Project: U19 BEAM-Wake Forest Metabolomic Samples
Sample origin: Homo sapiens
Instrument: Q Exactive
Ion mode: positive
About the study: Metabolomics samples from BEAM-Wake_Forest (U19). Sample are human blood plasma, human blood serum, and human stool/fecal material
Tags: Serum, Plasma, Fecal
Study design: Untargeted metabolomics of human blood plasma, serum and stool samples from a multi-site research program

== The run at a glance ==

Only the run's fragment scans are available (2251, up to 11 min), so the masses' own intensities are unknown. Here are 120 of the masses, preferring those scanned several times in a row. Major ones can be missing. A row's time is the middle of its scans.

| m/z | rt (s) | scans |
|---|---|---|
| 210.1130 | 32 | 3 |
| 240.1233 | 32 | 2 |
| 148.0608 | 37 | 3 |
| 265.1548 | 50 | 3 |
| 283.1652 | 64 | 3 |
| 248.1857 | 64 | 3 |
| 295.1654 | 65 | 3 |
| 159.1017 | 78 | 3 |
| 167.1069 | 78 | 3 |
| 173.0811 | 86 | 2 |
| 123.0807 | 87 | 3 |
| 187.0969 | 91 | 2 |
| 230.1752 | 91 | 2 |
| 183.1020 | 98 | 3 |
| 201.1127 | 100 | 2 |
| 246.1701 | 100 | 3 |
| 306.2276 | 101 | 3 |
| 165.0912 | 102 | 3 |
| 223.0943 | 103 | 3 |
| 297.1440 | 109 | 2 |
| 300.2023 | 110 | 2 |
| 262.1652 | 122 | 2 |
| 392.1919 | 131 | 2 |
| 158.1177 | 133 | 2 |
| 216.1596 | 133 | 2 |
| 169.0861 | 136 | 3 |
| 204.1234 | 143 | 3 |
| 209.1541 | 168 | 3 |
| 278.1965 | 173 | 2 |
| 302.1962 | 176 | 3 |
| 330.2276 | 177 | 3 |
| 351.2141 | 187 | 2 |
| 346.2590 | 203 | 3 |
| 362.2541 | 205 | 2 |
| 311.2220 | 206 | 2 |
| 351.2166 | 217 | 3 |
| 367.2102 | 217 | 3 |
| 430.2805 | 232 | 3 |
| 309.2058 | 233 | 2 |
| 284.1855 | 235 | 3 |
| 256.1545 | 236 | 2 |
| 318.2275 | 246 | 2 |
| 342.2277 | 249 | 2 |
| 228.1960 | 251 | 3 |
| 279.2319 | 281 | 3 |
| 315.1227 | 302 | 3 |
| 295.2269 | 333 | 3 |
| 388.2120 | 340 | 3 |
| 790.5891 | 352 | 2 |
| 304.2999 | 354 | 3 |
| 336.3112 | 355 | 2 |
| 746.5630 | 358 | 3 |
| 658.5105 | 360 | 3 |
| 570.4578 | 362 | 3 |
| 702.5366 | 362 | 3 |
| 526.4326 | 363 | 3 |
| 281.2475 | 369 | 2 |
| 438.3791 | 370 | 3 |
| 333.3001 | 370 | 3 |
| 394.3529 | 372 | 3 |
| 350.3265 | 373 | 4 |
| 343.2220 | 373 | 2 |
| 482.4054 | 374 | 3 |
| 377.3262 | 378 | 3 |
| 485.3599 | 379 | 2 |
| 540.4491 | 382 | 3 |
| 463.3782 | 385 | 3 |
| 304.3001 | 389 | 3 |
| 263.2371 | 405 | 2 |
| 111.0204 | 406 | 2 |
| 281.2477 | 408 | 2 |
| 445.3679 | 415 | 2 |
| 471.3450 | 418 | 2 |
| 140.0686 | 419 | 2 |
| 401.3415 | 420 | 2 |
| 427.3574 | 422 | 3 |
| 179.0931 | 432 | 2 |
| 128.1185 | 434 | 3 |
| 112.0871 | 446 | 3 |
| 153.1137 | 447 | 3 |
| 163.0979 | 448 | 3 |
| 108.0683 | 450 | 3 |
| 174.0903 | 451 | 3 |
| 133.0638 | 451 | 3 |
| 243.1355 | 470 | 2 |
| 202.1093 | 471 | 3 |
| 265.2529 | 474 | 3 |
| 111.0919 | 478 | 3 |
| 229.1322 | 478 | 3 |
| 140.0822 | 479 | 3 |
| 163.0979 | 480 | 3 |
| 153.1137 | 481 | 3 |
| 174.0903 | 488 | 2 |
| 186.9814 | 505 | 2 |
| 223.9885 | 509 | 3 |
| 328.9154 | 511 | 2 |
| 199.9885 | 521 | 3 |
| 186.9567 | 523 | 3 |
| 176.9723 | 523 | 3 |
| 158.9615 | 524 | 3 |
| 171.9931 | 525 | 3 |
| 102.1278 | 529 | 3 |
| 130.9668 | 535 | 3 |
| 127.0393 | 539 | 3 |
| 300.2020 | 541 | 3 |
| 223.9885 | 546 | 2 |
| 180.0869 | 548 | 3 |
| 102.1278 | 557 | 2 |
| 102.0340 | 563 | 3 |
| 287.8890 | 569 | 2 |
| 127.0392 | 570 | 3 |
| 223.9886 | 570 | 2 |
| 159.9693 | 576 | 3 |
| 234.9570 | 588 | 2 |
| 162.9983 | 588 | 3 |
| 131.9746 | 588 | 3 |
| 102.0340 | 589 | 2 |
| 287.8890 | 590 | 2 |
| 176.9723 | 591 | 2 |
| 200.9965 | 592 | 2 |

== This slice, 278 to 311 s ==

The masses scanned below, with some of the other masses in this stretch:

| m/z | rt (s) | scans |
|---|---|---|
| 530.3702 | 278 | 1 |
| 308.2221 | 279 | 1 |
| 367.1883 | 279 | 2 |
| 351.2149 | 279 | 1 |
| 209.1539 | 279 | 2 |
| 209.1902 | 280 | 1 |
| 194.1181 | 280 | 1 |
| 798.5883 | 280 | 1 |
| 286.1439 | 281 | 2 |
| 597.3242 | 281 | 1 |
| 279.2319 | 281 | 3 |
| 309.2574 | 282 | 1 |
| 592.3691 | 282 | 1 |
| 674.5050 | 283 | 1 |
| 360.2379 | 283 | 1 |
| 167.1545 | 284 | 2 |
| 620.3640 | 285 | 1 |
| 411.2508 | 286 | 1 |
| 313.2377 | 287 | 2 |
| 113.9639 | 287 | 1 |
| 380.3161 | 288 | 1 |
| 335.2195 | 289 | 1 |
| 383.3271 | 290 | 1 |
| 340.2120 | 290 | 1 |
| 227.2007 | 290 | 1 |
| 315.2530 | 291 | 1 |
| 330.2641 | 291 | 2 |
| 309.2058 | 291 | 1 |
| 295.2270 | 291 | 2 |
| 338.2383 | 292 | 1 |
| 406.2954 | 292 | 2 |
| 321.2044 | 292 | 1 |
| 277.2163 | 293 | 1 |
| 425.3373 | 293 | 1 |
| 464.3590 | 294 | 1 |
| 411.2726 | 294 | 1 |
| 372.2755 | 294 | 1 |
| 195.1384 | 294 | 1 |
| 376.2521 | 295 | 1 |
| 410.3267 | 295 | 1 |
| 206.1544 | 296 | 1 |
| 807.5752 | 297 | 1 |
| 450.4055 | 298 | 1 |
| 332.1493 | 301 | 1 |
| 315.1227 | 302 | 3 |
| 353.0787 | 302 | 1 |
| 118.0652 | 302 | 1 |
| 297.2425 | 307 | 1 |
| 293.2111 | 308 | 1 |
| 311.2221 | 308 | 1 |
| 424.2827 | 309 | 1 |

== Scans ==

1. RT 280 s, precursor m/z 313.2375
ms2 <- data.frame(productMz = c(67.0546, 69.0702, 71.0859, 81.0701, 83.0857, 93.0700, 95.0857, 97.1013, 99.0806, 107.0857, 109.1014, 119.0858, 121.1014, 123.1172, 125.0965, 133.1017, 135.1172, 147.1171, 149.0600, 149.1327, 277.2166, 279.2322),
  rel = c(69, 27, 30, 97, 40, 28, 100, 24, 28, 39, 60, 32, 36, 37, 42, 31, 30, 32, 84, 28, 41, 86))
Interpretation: Losses from the precursor: 2 H2O to 277.2166. Fragments with one fitting formula: 125.0965 C8H13O+, 109.1014 C8H13+, 95.0857 C7H11+, 81.0701 C6H9+, 67.0546 C5H7+.

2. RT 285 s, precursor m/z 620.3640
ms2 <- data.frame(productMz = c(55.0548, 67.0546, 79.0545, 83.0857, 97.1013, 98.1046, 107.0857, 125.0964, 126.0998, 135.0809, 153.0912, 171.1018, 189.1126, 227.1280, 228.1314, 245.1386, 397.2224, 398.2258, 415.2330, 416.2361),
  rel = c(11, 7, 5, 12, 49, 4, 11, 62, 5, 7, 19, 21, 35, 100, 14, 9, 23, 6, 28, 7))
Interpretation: Tentative composition C30H54NO12+.

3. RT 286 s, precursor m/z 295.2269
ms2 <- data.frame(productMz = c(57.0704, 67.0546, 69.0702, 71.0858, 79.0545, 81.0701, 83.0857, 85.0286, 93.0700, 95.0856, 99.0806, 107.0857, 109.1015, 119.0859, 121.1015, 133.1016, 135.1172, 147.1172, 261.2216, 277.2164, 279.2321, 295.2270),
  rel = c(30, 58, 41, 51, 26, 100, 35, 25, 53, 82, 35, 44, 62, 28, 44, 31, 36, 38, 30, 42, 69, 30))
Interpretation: Ion formula C18H31O3+; adduct and structure open.

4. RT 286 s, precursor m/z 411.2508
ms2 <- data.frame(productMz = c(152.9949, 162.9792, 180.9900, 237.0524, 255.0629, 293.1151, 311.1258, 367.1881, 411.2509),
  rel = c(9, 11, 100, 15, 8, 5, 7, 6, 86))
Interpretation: Ion formula C24H36NaO4+; adduct and structure open. This ion alone may not settle the call.

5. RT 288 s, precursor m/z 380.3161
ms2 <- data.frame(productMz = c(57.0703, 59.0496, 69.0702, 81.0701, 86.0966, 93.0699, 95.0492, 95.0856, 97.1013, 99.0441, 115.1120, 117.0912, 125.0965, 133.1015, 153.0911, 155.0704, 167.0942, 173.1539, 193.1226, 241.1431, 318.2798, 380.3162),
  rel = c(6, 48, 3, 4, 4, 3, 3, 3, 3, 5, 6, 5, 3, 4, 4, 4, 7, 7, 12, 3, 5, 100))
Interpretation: Tentative composition C23H42NO3+.

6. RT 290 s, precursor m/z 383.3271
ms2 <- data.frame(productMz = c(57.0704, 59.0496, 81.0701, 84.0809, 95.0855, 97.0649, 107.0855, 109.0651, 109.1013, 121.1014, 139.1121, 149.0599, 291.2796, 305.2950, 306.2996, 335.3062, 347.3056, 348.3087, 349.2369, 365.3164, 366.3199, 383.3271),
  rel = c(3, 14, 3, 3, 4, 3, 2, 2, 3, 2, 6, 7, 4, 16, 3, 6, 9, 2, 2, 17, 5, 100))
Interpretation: Ion formula C22H43N2O3+; adduct and structure open.

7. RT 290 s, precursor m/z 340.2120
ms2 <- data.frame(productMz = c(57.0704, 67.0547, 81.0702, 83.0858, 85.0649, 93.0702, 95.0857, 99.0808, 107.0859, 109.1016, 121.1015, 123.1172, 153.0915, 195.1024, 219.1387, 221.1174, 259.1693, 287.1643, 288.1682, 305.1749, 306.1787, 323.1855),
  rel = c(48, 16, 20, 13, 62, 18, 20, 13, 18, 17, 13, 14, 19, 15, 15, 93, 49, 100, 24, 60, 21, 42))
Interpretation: Likely formula C18H26O5 ([M+NH4]+, ion C18H30NO5+).

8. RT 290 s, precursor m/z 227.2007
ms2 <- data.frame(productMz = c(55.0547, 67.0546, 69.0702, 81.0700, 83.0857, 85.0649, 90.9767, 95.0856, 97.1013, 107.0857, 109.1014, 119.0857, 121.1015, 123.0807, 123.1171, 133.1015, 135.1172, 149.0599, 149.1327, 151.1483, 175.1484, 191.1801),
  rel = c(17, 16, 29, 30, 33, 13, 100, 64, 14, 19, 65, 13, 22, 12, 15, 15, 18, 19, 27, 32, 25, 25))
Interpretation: Losses from the precursor: 2 H2O to 191.1801. Likely formula C14H26O2 ([M+H]+, ion C14H27O2+).

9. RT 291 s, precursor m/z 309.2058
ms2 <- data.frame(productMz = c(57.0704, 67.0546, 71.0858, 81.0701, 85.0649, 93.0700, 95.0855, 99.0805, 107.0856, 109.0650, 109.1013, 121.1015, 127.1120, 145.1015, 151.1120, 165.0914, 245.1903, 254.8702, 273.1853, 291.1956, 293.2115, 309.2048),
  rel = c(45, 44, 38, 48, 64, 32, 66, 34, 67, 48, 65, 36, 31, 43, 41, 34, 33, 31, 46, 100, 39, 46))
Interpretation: Tentative composition C18H29O4+.

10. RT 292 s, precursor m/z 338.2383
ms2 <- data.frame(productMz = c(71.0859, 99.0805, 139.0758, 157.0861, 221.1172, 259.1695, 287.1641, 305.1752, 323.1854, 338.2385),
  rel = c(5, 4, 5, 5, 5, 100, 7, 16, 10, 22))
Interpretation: Fragments with one fitting formula: 71.0859 C5H11+.

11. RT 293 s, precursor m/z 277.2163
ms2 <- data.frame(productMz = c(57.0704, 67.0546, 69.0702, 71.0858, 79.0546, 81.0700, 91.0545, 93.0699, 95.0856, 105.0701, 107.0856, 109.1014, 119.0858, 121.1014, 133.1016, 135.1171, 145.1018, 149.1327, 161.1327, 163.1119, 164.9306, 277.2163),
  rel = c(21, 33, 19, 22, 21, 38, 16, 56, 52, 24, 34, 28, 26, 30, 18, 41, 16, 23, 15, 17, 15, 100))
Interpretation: Ion formula C18H29O2+; adduct and structure open.

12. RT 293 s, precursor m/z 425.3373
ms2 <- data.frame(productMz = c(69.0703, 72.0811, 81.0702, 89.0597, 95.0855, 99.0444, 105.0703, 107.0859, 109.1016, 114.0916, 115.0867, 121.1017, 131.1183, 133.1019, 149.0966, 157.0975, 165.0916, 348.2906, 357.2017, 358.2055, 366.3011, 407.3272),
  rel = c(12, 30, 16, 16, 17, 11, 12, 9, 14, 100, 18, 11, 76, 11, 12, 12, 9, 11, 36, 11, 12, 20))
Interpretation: Losses from the precursor: H2O to 407.3272. Fragments with one fitting formula: 131.1183 C6H15N2O+, 115.0867 C5H11N2O+, 114.0916 C6H12NO+, 95.0855 C7H11+, 72.0811 C4H10N+.

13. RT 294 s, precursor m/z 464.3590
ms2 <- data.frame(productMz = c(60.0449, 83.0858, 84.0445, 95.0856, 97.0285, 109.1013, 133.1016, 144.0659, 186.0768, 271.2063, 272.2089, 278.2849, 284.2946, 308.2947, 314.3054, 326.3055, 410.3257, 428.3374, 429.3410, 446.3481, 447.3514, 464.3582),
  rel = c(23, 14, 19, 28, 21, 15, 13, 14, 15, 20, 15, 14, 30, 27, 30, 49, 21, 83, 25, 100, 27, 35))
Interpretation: Likely formula C24H49NO7 ([M+H]+, ion C24H50NO7+).

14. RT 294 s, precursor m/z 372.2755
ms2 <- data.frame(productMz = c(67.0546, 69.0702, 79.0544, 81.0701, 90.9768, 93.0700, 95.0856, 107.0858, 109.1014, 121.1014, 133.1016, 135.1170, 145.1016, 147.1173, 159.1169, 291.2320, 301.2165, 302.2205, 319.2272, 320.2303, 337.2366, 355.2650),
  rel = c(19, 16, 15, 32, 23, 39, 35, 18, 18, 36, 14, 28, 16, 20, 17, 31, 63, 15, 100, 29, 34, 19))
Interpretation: Ion formula C20H38NO5+; adduct and structure open.

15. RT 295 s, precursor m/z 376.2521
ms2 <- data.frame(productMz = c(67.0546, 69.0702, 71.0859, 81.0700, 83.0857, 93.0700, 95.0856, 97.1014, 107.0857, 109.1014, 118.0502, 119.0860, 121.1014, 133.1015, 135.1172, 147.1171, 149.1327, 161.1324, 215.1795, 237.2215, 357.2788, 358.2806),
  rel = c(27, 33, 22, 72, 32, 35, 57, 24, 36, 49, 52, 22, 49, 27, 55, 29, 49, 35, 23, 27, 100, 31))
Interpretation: Fragments with one fitting formula: 149.1327 C11H17+, 135.1172 C10H15+, 118.0502 C4H8NO3+, 95.0856 C7H11+, 81.0700 C6H9+.

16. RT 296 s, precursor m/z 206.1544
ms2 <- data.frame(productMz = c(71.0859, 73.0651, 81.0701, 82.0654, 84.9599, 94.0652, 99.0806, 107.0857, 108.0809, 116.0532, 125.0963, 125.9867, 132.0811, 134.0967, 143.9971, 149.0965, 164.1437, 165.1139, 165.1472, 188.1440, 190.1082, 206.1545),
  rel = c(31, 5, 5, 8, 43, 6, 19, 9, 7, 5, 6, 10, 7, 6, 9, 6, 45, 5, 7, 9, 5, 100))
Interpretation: Losses from the precursor: H2O to 188.1440, C2H2O to 164.1437. Likely formula C13H19NO ([M+H]+, ion C13H20NO+).

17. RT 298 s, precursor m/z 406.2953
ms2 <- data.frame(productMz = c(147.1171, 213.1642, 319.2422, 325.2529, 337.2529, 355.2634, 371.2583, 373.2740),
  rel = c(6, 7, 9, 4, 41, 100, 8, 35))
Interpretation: Ion formula C24H40NO4+; adduct and structure open.

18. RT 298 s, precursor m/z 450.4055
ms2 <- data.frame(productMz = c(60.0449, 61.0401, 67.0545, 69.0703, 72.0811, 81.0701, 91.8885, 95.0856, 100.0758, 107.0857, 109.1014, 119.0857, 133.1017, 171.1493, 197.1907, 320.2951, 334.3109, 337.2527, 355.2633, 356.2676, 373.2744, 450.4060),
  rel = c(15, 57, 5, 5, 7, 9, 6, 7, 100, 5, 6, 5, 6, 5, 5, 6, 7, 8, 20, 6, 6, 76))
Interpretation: Likely formula C27H51N3O2 ([M+H]+, ion C27H52N3O2+). Likely class: Carboxylic acids and derivatives.
Structure candidates for C27H51N3O2 [M+H]+, most likely first: CCCCCC=CCC=CCCCCCCCC(=O)NCCCCNCCCNC(C)=O (in silico), p=0.15; none of these, p=0.85

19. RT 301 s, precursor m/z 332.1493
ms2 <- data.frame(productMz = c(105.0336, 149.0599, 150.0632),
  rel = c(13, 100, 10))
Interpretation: Diethylene glycol dibenzoate, O=C(OCCOCCOC(=O)c1ccccc1)c1ccccc1; C18H18O5, [M+NH4]+. No standard was run. Likely class: Benzene and substituted derivatives.
Structure candidates for C18H18O5 [M+NH4]+, most likely first: Diethylene glycol dibenzoate, O=C(OCCOCCOC(=O)c1ccccc1)c1ccccc1, p=0.97; none of these, p=0.03

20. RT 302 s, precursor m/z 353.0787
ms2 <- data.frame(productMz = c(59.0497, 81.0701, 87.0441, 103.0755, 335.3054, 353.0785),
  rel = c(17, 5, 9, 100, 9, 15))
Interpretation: Comes out with scan 19, and together they fit one molecule, C18H18O5, as [M+NH4]+ there and [M+K]+ here. That would make the ion C18H18KO5+.

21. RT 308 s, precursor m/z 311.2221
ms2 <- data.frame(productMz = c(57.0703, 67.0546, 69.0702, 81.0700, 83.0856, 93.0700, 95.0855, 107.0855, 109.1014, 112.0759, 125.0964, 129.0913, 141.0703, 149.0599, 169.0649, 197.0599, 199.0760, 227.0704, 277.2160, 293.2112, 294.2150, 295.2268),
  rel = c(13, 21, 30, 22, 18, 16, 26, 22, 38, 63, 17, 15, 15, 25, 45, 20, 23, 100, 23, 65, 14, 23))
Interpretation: Losses from the precursor: H2O to 293.2112. Tentative composition C18H31O4+.

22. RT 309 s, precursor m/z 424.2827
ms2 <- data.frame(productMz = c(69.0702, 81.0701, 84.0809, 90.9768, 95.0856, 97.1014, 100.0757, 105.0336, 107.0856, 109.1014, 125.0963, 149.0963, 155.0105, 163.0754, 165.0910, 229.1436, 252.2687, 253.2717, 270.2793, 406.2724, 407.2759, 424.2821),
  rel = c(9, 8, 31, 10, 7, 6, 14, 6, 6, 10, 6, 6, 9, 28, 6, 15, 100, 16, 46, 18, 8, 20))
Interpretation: Losses from the precursor: H2O to 406.2724. Tentatively the lipid LPE O-15:1 (C20H42NO6P, [M+H]+).

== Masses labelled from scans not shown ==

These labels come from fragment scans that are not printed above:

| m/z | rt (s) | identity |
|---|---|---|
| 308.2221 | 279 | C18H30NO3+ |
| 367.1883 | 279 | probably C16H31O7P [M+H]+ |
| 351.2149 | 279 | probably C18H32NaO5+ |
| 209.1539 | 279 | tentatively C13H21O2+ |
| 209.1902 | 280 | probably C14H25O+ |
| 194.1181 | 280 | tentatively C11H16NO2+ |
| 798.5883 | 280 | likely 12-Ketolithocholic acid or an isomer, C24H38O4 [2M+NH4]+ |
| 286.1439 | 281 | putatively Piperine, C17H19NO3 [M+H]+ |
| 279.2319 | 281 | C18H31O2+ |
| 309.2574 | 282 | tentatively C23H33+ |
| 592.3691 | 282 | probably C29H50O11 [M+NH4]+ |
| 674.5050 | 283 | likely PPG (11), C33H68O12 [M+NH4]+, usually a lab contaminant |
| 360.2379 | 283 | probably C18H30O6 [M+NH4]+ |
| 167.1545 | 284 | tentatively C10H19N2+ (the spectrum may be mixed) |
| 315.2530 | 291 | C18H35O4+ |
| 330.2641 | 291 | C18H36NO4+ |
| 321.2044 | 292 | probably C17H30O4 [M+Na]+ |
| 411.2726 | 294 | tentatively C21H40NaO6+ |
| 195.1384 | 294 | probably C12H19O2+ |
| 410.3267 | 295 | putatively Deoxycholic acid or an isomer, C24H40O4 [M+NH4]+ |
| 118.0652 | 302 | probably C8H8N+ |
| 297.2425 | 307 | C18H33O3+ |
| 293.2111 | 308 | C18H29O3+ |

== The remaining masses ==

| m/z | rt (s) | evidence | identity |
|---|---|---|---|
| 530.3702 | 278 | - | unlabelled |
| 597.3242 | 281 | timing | probably [M+Na]+ of the molecule that gives 592.3691 (C29H50O11) |
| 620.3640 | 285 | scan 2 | tentatively C30H54NO12+ |
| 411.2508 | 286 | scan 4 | probably C24H36NaO4+ |
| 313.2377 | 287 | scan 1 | unlabelled |
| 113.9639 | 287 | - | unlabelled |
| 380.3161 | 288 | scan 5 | tentatively C23H42NO3+ |
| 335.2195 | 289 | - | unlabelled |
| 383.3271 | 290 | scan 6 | C22H43N2O3+ |
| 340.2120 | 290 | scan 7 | probably C18H26O5 [M+NH4]+ |
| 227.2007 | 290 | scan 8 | probably C14H26O2 [M+H]+ |
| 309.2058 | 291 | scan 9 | tentatively C18H29O4+ |
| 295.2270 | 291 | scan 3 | C18H31O3+ |
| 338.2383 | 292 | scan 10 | unlabelled |
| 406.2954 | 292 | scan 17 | probably C24H40NO4+ |
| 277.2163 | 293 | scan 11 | C18H29O2+ |
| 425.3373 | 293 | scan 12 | unlabelled |
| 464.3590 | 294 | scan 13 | probably C24H49NO7 [M+H]+ |
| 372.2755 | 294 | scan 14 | C20H38NO5+ |
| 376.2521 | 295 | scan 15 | unlabelled |
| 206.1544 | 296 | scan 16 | probably C13H19NO [M+H]+ |
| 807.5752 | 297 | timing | probably [2M+Na]+ of the molecule that gives 410.3267 (putatively Deoxycholic acid or an isomer) |
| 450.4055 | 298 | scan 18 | probably C27H51N3O2 [M+H]+ |
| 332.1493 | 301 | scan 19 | Diethylene glycol dibenzoate, C18H18O5 [M+NH4]+, usually a lab contaminant |
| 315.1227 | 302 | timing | probably [M+H]+ of the molecule that gives 332.1493 (Diethylene glycol dibenzoate), usually a lab contaminant |
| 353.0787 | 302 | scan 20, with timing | probably [M+K]+ of the molecule that gives 332.1493 (Diethylene glycol dibenzoate), usually a lab contaminant |
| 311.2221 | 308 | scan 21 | tentatively C18H31O4+ |
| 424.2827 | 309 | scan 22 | tentatively LPE O-15:1, C20H42NO6P [M+H]+ |

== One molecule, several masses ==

- At 282 s, 2 masses probably come from one molecule, C29H50O11: 592.3691 [M+NH4]+ and 597.3242 [M+Na]+.
- At 295 s, 2 masses probably come from one molecule, putatively Deoxycholic acid or an isomer (C24H40O4): 410.3267 [M+NH4]+ and 807.5752 [2M+Na]+.
- At 301 s, 3 masses probably come from one molecule, Diethylene glycol dibenzoate (C18H18O5), usually a lab contaminant: 332.1493 [M+NH4]+, 315.1227 [M+H]+ and 353.0787 [M+K]+.